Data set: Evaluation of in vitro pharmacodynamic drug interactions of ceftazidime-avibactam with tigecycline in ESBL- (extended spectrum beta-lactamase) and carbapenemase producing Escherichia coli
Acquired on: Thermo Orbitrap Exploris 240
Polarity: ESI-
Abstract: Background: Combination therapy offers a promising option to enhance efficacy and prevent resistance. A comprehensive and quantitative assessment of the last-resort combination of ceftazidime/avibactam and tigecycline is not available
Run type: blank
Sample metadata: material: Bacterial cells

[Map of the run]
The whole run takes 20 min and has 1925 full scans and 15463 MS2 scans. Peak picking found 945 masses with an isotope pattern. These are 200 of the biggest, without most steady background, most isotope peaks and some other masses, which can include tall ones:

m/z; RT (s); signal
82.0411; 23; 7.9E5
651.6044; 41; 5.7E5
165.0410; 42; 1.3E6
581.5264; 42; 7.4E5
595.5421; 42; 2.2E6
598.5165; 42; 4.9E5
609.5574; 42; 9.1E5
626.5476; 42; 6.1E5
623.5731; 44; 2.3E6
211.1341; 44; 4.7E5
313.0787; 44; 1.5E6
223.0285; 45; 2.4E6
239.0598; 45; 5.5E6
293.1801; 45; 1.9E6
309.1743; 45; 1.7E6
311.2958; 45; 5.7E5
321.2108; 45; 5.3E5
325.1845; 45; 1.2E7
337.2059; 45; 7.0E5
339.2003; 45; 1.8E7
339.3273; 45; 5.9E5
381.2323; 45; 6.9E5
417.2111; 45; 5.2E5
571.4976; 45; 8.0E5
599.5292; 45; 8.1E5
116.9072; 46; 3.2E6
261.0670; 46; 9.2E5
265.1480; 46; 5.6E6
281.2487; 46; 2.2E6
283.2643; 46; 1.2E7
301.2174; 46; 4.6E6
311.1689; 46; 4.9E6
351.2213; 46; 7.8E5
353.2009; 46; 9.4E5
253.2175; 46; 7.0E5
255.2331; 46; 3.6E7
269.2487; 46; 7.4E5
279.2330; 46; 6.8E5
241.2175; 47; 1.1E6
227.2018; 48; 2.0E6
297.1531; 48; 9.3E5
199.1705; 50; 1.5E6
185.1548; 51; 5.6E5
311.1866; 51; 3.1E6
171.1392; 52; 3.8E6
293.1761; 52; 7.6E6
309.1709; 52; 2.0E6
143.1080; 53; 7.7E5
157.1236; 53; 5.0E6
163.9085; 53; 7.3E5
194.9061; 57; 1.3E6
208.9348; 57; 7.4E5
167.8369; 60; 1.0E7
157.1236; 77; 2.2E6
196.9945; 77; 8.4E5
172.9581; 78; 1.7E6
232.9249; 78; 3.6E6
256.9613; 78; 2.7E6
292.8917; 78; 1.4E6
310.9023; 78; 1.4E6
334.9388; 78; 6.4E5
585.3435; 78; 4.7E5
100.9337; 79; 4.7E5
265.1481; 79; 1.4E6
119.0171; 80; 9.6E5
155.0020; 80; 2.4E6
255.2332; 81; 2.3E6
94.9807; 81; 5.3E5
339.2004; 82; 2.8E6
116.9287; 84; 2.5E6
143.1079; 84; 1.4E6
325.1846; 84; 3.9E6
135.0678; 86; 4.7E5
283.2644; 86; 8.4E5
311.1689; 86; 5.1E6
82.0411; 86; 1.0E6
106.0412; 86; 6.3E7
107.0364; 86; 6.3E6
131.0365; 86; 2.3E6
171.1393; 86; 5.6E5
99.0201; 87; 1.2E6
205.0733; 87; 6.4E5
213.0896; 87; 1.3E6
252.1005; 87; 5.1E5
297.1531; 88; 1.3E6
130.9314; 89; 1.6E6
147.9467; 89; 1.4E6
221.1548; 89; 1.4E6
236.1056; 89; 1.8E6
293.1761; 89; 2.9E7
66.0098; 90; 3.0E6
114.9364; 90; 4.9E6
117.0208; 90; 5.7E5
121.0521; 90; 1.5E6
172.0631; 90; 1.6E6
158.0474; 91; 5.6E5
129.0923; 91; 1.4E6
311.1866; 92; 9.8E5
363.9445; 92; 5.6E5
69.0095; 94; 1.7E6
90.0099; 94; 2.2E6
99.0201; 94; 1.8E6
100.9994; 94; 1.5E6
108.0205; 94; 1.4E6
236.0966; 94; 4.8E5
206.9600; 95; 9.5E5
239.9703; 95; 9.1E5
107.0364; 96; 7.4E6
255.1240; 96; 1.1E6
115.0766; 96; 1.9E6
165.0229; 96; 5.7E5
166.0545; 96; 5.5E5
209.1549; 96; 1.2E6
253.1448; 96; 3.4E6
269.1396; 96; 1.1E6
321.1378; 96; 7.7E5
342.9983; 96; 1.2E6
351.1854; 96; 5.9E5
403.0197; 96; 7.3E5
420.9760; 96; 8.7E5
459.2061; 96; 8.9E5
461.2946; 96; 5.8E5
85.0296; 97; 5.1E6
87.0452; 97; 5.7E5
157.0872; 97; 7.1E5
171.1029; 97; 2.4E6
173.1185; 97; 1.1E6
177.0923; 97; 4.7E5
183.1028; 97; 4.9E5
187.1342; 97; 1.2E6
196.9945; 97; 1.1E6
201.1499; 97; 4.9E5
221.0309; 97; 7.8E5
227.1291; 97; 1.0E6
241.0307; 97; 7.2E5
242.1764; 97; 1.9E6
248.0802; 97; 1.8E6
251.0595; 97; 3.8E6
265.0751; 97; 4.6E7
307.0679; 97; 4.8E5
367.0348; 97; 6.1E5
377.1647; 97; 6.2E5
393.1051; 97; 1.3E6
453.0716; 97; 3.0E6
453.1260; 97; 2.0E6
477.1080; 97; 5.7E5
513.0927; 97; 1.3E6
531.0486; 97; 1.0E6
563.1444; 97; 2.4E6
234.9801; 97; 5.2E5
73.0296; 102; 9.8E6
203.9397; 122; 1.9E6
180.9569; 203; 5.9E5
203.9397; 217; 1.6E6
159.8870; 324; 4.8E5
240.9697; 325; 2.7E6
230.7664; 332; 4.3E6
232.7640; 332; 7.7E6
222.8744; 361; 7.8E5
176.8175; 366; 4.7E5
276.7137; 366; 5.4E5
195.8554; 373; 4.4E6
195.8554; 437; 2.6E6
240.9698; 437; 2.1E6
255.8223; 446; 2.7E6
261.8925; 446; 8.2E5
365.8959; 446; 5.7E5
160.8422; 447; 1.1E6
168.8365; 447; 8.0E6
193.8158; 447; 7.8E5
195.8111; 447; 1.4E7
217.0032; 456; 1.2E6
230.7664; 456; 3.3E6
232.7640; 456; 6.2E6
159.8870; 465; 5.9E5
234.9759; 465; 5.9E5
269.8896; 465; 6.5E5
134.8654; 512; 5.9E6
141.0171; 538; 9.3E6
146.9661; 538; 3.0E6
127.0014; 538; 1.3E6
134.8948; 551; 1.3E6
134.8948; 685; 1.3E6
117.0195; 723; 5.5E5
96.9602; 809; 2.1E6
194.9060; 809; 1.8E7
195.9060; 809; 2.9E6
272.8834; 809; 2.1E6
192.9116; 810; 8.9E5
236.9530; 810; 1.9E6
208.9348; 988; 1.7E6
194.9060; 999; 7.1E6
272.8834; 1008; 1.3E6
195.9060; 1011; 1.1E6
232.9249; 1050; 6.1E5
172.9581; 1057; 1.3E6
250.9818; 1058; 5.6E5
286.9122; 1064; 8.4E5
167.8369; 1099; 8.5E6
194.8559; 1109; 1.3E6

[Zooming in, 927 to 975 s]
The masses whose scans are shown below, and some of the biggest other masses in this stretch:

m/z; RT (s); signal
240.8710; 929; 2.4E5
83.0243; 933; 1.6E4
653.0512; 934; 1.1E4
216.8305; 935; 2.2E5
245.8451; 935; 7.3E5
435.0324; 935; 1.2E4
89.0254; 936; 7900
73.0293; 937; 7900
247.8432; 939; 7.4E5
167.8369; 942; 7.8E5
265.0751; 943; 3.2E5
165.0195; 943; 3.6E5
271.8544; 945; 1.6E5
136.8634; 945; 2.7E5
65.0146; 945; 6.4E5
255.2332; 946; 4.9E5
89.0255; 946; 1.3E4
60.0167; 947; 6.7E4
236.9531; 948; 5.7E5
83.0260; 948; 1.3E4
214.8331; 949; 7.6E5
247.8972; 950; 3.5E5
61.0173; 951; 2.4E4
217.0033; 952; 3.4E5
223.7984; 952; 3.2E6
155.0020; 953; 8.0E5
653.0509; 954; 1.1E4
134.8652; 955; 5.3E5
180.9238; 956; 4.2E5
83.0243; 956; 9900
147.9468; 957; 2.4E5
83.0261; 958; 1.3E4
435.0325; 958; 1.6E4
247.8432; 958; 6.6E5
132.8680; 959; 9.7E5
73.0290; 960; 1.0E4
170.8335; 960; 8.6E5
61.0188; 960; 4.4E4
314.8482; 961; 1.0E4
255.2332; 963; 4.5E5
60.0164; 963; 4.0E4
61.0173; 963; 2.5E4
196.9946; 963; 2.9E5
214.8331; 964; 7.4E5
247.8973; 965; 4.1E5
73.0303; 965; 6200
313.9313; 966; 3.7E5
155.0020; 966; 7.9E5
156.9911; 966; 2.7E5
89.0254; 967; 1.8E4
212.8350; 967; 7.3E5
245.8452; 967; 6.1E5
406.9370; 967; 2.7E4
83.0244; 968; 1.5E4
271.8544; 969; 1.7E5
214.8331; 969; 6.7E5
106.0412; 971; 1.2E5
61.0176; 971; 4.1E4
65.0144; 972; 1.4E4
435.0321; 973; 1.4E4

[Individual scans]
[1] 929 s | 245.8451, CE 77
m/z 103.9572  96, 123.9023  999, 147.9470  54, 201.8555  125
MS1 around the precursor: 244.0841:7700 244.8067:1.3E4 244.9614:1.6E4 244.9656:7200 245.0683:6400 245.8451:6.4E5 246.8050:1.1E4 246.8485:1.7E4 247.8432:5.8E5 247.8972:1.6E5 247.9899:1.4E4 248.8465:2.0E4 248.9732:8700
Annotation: Likely inorganic or metal-containing ion. (p = 0.80)

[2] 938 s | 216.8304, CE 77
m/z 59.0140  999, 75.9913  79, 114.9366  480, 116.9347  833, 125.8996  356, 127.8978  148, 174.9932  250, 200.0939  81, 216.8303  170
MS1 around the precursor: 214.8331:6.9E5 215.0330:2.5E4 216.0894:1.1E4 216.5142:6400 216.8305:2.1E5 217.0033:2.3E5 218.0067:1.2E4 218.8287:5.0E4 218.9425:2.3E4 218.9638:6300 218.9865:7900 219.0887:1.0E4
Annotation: Likely inorganic or metal-containing ion. (p = 0.80) The spectrum may be mixed.

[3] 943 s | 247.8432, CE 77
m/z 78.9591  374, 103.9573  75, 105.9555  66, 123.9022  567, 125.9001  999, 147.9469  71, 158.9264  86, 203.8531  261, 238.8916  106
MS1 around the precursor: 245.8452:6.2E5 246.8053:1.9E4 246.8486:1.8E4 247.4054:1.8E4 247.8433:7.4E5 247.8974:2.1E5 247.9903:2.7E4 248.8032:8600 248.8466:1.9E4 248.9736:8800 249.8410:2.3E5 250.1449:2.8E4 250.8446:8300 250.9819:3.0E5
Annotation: Likely inorganic or metal-containing ion. (p = 0.80)

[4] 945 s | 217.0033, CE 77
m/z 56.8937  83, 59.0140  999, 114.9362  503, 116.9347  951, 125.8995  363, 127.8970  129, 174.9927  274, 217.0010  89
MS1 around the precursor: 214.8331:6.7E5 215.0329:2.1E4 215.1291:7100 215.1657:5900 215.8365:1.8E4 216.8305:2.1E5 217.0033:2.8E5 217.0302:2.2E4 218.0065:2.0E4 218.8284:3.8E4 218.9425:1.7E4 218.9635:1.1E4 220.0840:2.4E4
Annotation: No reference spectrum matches. No formula scored well. Precursor loses C2H2O to 174.9927.

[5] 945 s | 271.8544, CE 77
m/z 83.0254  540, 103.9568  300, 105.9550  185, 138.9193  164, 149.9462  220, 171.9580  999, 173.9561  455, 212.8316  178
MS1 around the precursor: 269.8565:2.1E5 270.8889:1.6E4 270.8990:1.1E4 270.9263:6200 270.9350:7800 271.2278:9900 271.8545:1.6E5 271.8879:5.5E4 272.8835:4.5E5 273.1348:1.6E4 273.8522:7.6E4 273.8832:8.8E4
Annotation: Likely inorganic or metal-containing ion. (p = 0.80)

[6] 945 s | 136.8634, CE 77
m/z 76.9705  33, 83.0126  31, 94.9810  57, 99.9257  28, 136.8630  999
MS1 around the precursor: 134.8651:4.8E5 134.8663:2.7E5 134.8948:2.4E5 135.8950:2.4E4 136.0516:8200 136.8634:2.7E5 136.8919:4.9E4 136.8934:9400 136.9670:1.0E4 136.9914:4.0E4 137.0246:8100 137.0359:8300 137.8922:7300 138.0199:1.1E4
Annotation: Likely inorganic or metal-containing ion. (p = 0.80)

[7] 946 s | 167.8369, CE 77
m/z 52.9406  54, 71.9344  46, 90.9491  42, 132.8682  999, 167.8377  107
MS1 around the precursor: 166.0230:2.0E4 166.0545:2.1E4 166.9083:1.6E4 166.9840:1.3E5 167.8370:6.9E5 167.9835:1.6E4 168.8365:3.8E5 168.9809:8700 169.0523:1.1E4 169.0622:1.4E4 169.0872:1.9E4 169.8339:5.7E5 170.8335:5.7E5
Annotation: Likely inorganic or metal-containing ion. (p = 0.65)

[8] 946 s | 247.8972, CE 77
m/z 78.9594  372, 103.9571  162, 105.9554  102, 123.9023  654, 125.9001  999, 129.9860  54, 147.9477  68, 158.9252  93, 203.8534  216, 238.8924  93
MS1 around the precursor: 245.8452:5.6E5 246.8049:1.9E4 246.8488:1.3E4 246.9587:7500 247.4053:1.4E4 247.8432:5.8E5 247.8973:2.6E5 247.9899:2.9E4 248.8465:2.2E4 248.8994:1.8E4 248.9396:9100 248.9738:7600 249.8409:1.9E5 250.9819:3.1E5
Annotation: Likely inorganic or metal-containing ion. (p = 0.80) The spectrum may be mixed.

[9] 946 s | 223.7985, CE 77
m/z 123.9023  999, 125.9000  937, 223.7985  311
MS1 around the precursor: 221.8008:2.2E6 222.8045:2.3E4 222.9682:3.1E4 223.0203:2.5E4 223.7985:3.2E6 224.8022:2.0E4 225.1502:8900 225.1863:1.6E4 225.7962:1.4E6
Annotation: Likely inorganic or metal-containing ion. This scan alone may not settle the call. (p = 0.78)

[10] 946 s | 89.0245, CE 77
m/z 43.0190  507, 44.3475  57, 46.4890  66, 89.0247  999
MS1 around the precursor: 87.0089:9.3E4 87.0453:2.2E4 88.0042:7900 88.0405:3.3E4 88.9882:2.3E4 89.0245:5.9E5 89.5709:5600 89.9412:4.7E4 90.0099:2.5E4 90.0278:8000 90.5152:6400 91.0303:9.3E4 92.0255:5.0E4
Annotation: Ion formula C3H5O3-; adduct and structure open. This scan alone may not settle the call. (p = 0.98).
Peak formulas, by exact mass: m/z 43.0190 C2H3O- (loss of CH2O2); m/z 89.0247 C3H5O3- precursor

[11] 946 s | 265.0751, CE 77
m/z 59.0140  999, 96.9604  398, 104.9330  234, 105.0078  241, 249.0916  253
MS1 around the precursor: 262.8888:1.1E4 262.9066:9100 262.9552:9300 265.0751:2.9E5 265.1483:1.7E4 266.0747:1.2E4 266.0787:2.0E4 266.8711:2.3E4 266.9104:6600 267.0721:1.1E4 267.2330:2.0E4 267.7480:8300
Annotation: Best ion formula, uncertain: C10H17O6S-. (p = 0.57).
Peak formulas, by exact mass: m/z 59.0140 C2H3O2-; m/z 96.9604 HO4S- (loss of C10H16O2)

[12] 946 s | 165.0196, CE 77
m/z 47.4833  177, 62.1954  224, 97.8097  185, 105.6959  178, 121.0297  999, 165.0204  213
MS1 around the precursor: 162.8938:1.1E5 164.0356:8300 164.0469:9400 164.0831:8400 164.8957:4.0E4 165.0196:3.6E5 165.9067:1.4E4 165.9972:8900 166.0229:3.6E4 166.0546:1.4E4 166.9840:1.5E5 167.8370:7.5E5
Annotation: C8H5O4-; most likely C8H6O4 as [M-H]-. No structure assigned. This scan alone may not settle the call. (p = 0.91).
Peak formulas, by exact mass: m/z 121.0297 C7H5O2- (loss of CO2); m/z 165.0204 C8H5O4- precursor

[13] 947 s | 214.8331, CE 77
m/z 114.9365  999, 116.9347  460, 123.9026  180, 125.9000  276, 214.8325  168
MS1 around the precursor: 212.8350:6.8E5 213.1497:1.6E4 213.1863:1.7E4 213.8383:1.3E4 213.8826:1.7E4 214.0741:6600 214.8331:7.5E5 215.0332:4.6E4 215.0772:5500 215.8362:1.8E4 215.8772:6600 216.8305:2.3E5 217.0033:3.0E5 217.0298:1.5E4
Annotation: Likely inorganic or metal-containing ion. (p = 0.80)

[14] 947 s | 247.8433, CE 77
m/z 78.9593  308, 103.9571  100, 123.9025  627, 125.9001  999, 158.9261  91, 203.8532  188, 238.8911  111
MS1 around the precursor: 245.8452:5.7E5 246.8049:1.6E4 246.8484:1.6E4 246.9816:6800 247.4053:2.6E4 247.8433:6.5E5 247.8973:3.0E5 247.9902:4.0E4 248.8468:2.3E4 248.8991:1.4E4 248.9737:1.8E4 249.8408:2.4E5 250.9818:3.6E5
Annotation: Likely inorganic or metal-containing ion. (p = 0.80)

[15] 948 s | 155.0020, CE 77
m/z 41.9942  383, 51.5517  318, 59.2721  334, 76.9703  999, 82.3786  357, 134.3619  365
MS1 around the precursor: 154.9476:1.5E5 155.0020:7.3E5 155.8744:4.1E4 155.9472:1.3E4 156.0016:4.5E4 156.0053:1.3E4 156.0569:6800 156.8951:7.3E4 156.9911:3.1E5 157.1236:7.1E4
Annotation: Best ion formula, uncertain: C3H7O5S-. This scan alone may not settle the call.

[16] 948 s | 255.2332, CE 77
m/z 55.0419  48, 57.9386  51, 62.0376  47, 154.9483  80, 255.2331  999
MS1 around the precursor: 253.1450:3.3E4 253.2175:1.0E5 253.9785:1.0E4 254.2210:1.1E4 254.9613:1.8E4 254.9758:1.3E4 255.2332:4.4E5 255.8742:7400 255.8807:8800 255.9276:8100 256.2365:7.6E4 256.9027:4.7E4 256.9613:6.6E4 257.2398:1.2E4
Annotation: Ion formula C16H31O2-; adduct and structure open. This scan alone may not settle the call.

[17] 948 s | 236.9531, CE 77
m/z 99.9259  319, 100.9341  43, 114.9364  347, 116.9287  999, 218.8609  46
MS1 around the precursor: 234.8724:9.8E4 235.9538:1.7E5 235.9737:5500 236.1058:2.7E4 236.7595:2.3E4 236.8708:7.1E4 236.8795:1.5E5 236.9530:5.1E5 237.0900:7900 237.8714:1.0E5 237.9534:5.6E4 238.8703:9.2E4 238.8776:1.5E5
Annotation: Likely inorganic or metal-containing ion. This scan alone may not settle the call. (p = 0.78)

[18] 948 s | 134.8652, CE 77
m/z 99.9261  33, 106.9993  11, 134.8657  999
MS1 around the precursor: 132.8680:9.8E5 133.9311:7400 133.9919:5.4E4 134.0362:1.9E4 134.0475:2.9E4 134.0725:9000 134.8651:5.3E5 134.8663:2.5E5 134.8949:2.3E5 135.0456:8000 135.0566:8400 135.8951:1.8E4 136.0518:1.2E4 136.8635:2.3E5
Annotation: Likely inorganic or metal-containing ion. This scan alone may not settle the call. (p = 0.78)

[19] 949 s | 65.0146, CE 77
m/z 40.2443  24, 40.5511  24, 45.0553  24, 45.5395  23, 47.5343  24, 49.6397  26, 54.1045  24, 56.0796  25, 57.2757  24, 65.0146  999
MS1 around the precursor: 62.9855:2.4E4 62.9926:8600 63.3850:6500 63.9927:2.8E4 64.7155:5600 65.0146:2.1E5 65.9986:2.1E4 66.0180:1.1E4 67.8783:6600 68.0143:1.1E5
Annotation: Ion formula C3HN2-; adduct and structure open. This scan alone may not settle the call.

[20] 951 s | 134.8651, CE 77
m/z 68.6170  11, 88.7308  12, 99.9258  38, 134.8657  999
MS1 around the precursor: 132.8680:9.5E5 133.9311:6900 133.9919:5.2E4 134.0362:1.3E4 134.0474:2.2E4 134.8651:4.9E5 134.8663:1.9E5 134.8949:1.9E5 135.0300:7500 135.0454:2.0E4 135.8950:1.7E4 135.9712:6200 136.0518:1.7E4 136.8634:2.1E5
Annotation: Likely inorganic or metal-containing ion. This scan alone may not settle the call. (p = 0.78)

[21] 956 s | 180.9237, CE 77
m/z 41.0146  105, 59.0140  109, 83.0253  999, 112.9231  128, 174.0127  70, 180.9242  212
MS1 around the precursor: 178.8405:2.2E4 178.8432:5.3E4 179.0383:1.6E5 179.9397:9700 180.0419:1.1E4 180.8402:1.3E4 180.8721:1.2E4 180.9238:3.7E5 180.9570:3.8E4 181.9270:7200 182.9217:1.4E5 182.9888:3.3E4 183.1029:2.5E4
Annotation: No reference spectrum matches. No formula scored well.

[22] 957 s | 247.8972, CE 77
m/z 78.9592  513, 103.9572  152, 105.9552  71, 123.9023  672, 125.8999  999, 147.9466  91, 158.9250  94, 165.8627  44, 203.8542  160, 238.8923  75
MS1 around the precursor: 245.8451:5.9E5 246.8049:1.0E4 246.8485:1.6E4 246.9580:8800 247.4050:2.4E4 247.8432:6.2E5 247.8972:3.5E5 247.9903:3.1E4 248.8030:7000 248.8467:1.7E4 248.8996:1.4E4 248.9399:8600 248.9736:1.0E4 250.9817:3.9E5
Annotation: Likely inorganic or metal-containing ion. (p = 0.80) The spectrum may be mixed.

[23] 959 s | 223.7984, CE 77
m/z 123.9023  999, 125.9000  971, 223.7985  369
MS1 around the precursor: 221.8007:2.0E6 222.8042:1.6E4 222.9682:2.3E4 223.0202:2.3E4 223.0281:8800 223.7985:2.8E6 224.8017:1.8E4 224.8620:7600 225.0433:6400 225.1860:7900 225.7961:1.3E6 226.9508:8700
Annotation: Likely inorganic or metal-containing ion. This scan alone may not settle the call. (p = 0.78)

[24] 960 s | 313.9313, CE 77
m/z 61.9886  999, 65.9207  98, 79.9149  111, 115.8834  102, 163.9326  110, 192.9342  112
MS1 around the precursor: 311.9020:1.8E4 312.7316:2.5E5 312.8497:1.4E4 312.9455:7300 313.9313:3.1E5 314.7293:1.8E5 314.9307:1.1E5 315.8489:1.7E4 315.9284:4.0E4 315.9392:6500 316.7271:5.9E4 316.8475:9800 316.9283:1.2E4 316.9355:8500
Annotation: Likely inorganic or metal-containing ion. (p = 0.65)

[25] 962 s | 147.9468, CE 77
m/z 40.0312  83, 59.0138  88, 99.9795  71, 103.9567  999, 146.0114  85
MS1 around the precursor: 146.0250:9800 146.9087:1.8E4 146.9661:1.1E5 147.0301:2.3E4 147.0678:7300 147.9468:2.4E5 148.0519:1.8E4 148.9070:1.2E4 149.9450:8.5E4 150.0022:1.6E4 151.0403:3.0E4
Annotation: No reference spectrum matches. No formula scored well. Precursor loses CO2 to 103.9567.

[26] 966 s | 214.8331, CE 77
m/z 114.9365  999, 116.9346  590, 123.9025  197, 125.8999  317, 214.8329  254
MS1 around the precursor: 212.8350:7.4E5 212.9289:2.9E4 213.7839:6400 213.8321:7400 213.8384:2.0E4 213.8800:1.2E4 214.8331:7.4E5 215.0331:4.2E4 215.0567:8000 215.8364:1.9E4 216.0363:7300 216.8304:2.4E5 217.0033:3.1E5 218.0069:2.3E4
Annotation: Likely inorganic or metal-containing ion. (p = 0.80)

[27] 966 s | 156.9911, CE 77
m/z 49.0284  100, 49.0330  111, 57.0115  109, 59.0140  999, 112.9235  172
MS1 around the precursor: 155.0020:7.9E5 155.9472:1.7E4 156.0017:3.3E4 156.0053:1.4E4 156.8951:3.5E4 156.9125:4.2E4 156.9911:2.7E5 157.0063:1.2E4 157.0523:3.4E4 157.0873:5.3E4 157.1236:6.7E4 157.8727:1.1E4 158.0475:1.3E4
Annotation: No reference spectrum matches. No formula scored well. Precursor loses H3PO4 to 59.0140. The spectrum may be mixed.

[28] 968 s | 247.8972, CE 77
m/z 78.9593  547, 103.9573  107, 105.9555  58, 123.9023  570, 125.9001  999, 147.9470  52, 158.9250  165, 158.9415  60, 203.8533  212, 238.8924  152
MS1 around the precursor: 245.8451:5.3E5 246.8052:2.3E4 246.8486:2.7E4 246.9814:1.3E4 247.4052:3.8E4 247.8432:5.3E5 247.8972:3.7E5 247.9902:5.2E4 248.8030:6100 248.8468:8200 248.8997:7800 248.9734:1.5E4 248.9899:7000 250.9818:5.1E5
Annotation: Likely inorganic or metal-containing ion. (p = 0.80) The spectrum may be mixed.

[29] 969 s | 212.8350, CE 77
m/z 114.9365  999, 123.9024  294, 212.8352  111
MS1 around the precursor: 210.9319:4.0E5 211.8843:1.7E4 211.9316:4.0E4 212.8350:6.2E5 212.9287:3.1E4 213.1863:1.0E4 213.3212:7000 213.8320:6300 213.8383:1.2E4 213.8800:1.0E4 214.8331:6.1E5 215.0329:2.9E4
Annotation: Likely inorganic or metal-containing ion. (p = 0.65)

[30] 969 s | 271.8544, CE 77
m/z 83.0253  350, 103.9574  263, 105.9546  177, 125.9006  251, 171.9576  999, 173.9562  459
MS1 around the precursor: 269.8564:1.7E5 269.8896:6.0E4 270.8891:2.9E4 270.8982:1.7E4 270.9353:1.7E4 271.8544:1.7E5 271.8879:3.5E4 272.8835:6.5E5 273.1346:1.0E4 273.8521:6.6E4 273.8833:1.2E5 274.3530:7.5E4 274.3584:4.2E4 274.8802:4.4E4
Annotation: Likely inorganic or metal-containing ion. (p = 0.80)

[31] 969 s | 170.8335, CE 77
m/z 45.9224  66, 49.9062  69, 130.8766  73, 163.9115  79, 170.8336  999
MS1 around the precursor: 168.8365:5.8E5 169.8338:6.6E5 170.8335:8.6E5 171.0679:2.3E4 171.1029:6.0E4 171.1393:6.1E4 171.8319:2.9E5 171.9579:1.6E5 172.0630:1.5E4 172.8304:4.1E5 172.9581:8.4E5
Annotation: Likely inorganic or metal-containing ion. (p = 0.65)

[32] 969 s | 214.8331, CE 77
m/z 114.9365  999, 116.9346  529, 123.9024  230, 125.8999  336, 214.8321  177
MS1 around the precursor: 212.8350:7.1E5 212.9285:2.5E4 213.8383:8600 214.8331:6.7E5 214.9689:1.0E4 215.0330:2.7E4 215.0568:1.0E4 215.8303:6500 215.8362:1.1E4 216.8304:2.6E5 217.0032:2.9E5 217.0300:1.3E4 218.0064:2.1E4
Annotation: Likely inorganic or metal-containing ion. (p = 0.80)

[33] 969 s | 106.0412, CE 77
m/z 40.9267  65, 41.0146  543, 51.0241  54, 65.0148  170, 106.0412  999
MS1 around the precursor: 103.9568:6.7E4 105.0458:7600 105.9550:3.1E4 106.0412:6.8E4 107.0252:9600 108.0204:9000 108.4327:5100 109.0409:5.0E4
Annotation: Best ion formula, uncertain: C5H4N3-. (p = 0.55).
Peak formulas, by exact mass: m/z 51.0241 C4H3- (loss of CHN3); m/z 65.0148 C3HN2- (loss of C2H3N); m/z 106.0412 C5H4N3- precursor

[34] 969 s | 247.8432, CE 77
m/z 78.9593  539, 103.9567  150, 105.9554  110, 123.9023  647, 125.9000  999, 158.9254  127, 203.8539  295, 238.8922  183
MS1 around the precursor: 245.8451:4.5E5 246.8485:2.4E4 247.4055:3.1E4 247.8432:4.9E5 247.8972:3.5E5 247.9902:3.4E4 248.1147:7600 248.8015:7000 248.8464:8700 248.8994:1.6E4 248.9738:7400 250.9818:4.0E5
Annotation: Likely inorganic or metal-containing ion. (p = 0.80)

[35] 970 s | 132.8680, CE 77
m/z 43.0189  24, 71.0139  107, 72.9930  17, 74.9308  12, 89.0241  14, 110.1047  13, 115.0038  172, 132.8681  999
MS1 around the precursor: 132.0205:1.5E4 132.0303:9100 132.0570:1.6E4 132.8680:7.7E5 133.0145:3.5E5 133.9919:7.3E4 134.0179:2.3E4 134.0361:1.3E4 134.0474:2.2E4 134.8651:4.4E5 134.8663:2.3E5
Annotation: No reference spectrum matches. No formula scored well.

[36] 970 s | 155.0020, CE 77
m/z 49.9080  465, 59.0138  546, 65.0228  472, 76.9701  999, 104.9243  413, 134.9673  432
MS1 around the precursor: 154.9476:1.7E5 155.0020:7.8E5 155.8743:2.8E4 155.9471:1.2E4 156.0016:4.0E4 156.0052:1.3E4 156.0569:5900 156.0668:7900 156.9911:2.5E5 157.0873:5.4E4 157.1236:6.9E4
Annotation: Best ion formula, uncertain: C3H7O5S-.

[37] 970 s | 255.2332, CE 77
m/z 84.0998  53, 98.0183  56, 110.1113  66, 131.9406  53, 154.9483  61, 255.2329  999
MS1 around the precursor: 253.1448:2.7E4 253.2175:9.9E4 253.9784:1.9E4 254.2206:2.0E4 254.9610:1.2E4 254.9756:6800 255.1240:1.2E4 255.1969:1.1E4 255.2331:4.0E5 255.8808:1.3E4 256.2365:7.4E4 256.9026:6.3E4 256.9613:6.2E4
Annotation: Best ion formula, uncertain: C16H31O2-.

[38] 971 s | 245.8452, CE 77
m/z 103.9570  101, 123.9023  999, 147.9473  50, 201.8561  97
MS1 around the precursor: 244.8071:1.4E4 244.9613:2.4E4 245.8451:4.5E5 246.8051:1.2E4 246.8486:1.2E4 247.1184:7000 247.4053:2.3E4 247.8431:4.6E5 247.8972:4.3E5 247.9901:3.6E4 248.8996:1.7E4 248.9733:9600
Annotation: Likely inorganic or metal-containing ion. (p = 0.80)

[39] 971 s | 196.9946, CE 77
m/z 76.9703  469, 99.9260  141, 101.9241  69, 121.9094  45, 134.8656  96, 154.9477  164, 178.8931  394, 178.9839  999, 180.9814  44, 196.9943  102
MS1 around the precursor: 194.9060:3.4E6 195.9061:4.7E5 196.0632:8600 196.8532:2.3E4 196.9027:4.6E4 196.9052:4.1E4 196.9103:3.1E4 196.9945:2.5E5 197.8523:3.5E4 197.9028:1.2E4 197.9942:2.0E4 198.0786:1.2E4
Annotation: Likely inorganic or metal-containing ion. (p = 0.80)

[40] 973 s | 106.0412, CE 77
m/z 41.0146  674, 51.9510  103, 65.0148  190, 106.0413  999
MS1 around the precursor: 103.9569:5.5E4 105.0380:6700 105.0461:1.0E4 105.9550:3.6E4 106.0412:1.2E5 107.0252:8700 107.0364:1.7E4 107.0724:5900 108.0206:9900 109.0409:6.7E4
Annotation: C5H4N3-; most likely C5H5N3 as [M-H]-. No structure assigned. This scan alone may not settle the call. (p = 0.83).
Peak formulas, by exact mass: m/z 65.0148 C3HN2- (loss of C2H3N); m/z 106.0413 C5H4N3- precursor

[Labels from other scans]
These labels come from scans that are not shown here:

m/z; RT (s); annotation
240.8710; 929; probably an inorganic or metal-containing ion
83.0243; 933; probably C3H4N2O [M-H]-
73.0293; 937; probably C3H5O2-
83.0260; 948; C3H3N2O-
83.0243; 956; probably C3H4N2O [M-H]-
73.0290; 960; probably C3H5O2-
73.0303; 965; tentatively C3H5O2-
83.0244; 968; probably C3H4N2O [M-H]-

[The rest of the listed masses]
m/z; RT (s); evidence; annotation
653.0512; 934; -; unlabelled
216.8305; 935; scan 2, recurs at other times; probably an inorganic or metal-containing ion (perhaps background, or a peak's tail)
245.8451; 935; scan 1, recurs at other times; probably an inorganic or metal-containing ion (perhaps background, or a peak's tail)
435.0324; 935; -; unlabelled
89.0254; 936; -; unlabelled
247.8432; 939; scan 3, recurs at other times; probably an inorganic or metal-containing ion (perhaps background, or a peak's tail)
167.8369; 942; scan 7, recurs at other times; probably an inorganic or metal-containing ion (perhaps background, or a peak's tail)
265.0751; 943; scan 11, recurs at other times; tentatively C10H17O6S- (perhaps background, or a peak's tail)
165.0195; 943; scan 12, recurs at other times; probably C8H6O4 [M-H]- (perhaps background, or a peak's tail)
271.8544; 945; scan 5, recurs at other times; probably an inorganic or metal-containing ion (perhaps background, or a peak's tail)
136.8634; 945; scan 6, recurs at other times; probably an inorganic or metal-containing ion (perhaps background, or a peak's tail)
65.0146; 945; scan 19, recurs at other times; probably C3HN2- (perhaps background, or a peak's tail)
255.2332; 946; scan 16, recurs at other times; probably C16H31O2- (perhaps background, or a peak's tail)
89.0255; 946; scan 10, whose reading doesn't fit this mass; unlabelled
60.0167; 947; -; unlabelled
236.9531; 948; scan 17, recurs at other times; probably an inorganic or metal-containing ion (perhaps background, or a peak's tail)
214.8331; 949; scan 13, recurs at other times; probably an inorganic or metal-containing ion (perhaps background, or a peak's tail)
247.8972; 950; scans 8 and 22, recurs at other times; probably an inorganic or metal-containing ion (perhaps background, or a peak's tail)
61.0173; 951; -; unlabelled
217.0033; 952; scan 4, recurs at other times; unlabelled (perhaps background, or a peak's tail)
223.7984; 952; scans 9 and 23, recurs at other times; probably an inorganic or metal-containing ion (perhaps background, or a peak's tail)
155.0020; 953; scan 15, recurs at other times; tentatively C3H7O5S- (perhaps background, or a peak's tail)
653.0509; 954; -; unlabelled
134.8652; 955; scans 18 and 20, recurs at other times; probably an inorganic or metal-containing ion (perhaps background, or a peak's tail)
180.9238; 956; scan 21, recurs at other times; unlabelled (perhaps background, or a peak's tail)
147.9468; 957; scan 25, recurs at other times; unlabelled (perhaps background, or a peak's tail)
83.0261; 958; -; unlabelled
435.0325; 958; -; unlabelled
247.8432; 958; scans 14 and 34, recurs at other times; probably an inorganic or metal-containing ion (perhaps background, or a peak's tail)
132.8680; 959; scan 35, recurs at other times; unlabelled (perhaps background, or a peak's tail)
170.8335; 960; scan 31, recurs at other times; probably an inorganic or metal-containing ion (perhaps background, or a peak's tail)
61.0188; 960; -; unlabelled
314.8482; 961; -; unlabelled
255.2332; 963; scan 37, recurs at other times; tentatively C16H31O2- (perhaps background, or a peak's tail)
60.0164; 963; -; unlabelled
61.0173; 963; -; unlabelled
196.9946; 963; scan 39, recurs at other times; probably an inorganic or metal-containing ion (perhaps background, or a peak's tail)
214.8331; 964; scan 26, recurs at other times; probably an inorganic or metal-containing ion (perhaps background, or a peak's tail)
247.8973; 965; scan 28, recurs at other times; probably an inorganic or metal-containing ion (perhaps background, or a peak's tail)
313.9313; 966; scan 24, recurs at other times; probably an inorganic or metal-containing ion (perhaps background, or a peak's tail)
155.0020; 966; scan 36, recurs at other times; tentatively C3H7O5S- (perhaps background, or a peak's tail)
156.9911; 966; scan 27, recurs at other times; unlabelled (perhaps background, or a peak's tail)
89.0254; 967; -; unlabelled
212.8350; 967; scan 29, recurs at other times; probably an inorganic or metal-containing ion (perhaps background, or a peak's tail)
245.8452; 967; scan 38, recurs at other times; probably an inorganic or metal-containing ion (perhaps background, or a peak's tail)
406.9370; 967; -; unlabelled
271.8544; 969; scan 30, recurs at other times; probably an inorganic or metal-containing ion (perhaps background, or a peak's tail)
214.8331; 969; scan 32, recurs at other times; probably an inorganic or metal-containing ion (perhaps background, or a peak's tail)
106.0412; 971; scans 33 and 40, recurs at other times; probably C5H5N3 [M-H]- (perhaps background, or a peak's tail)
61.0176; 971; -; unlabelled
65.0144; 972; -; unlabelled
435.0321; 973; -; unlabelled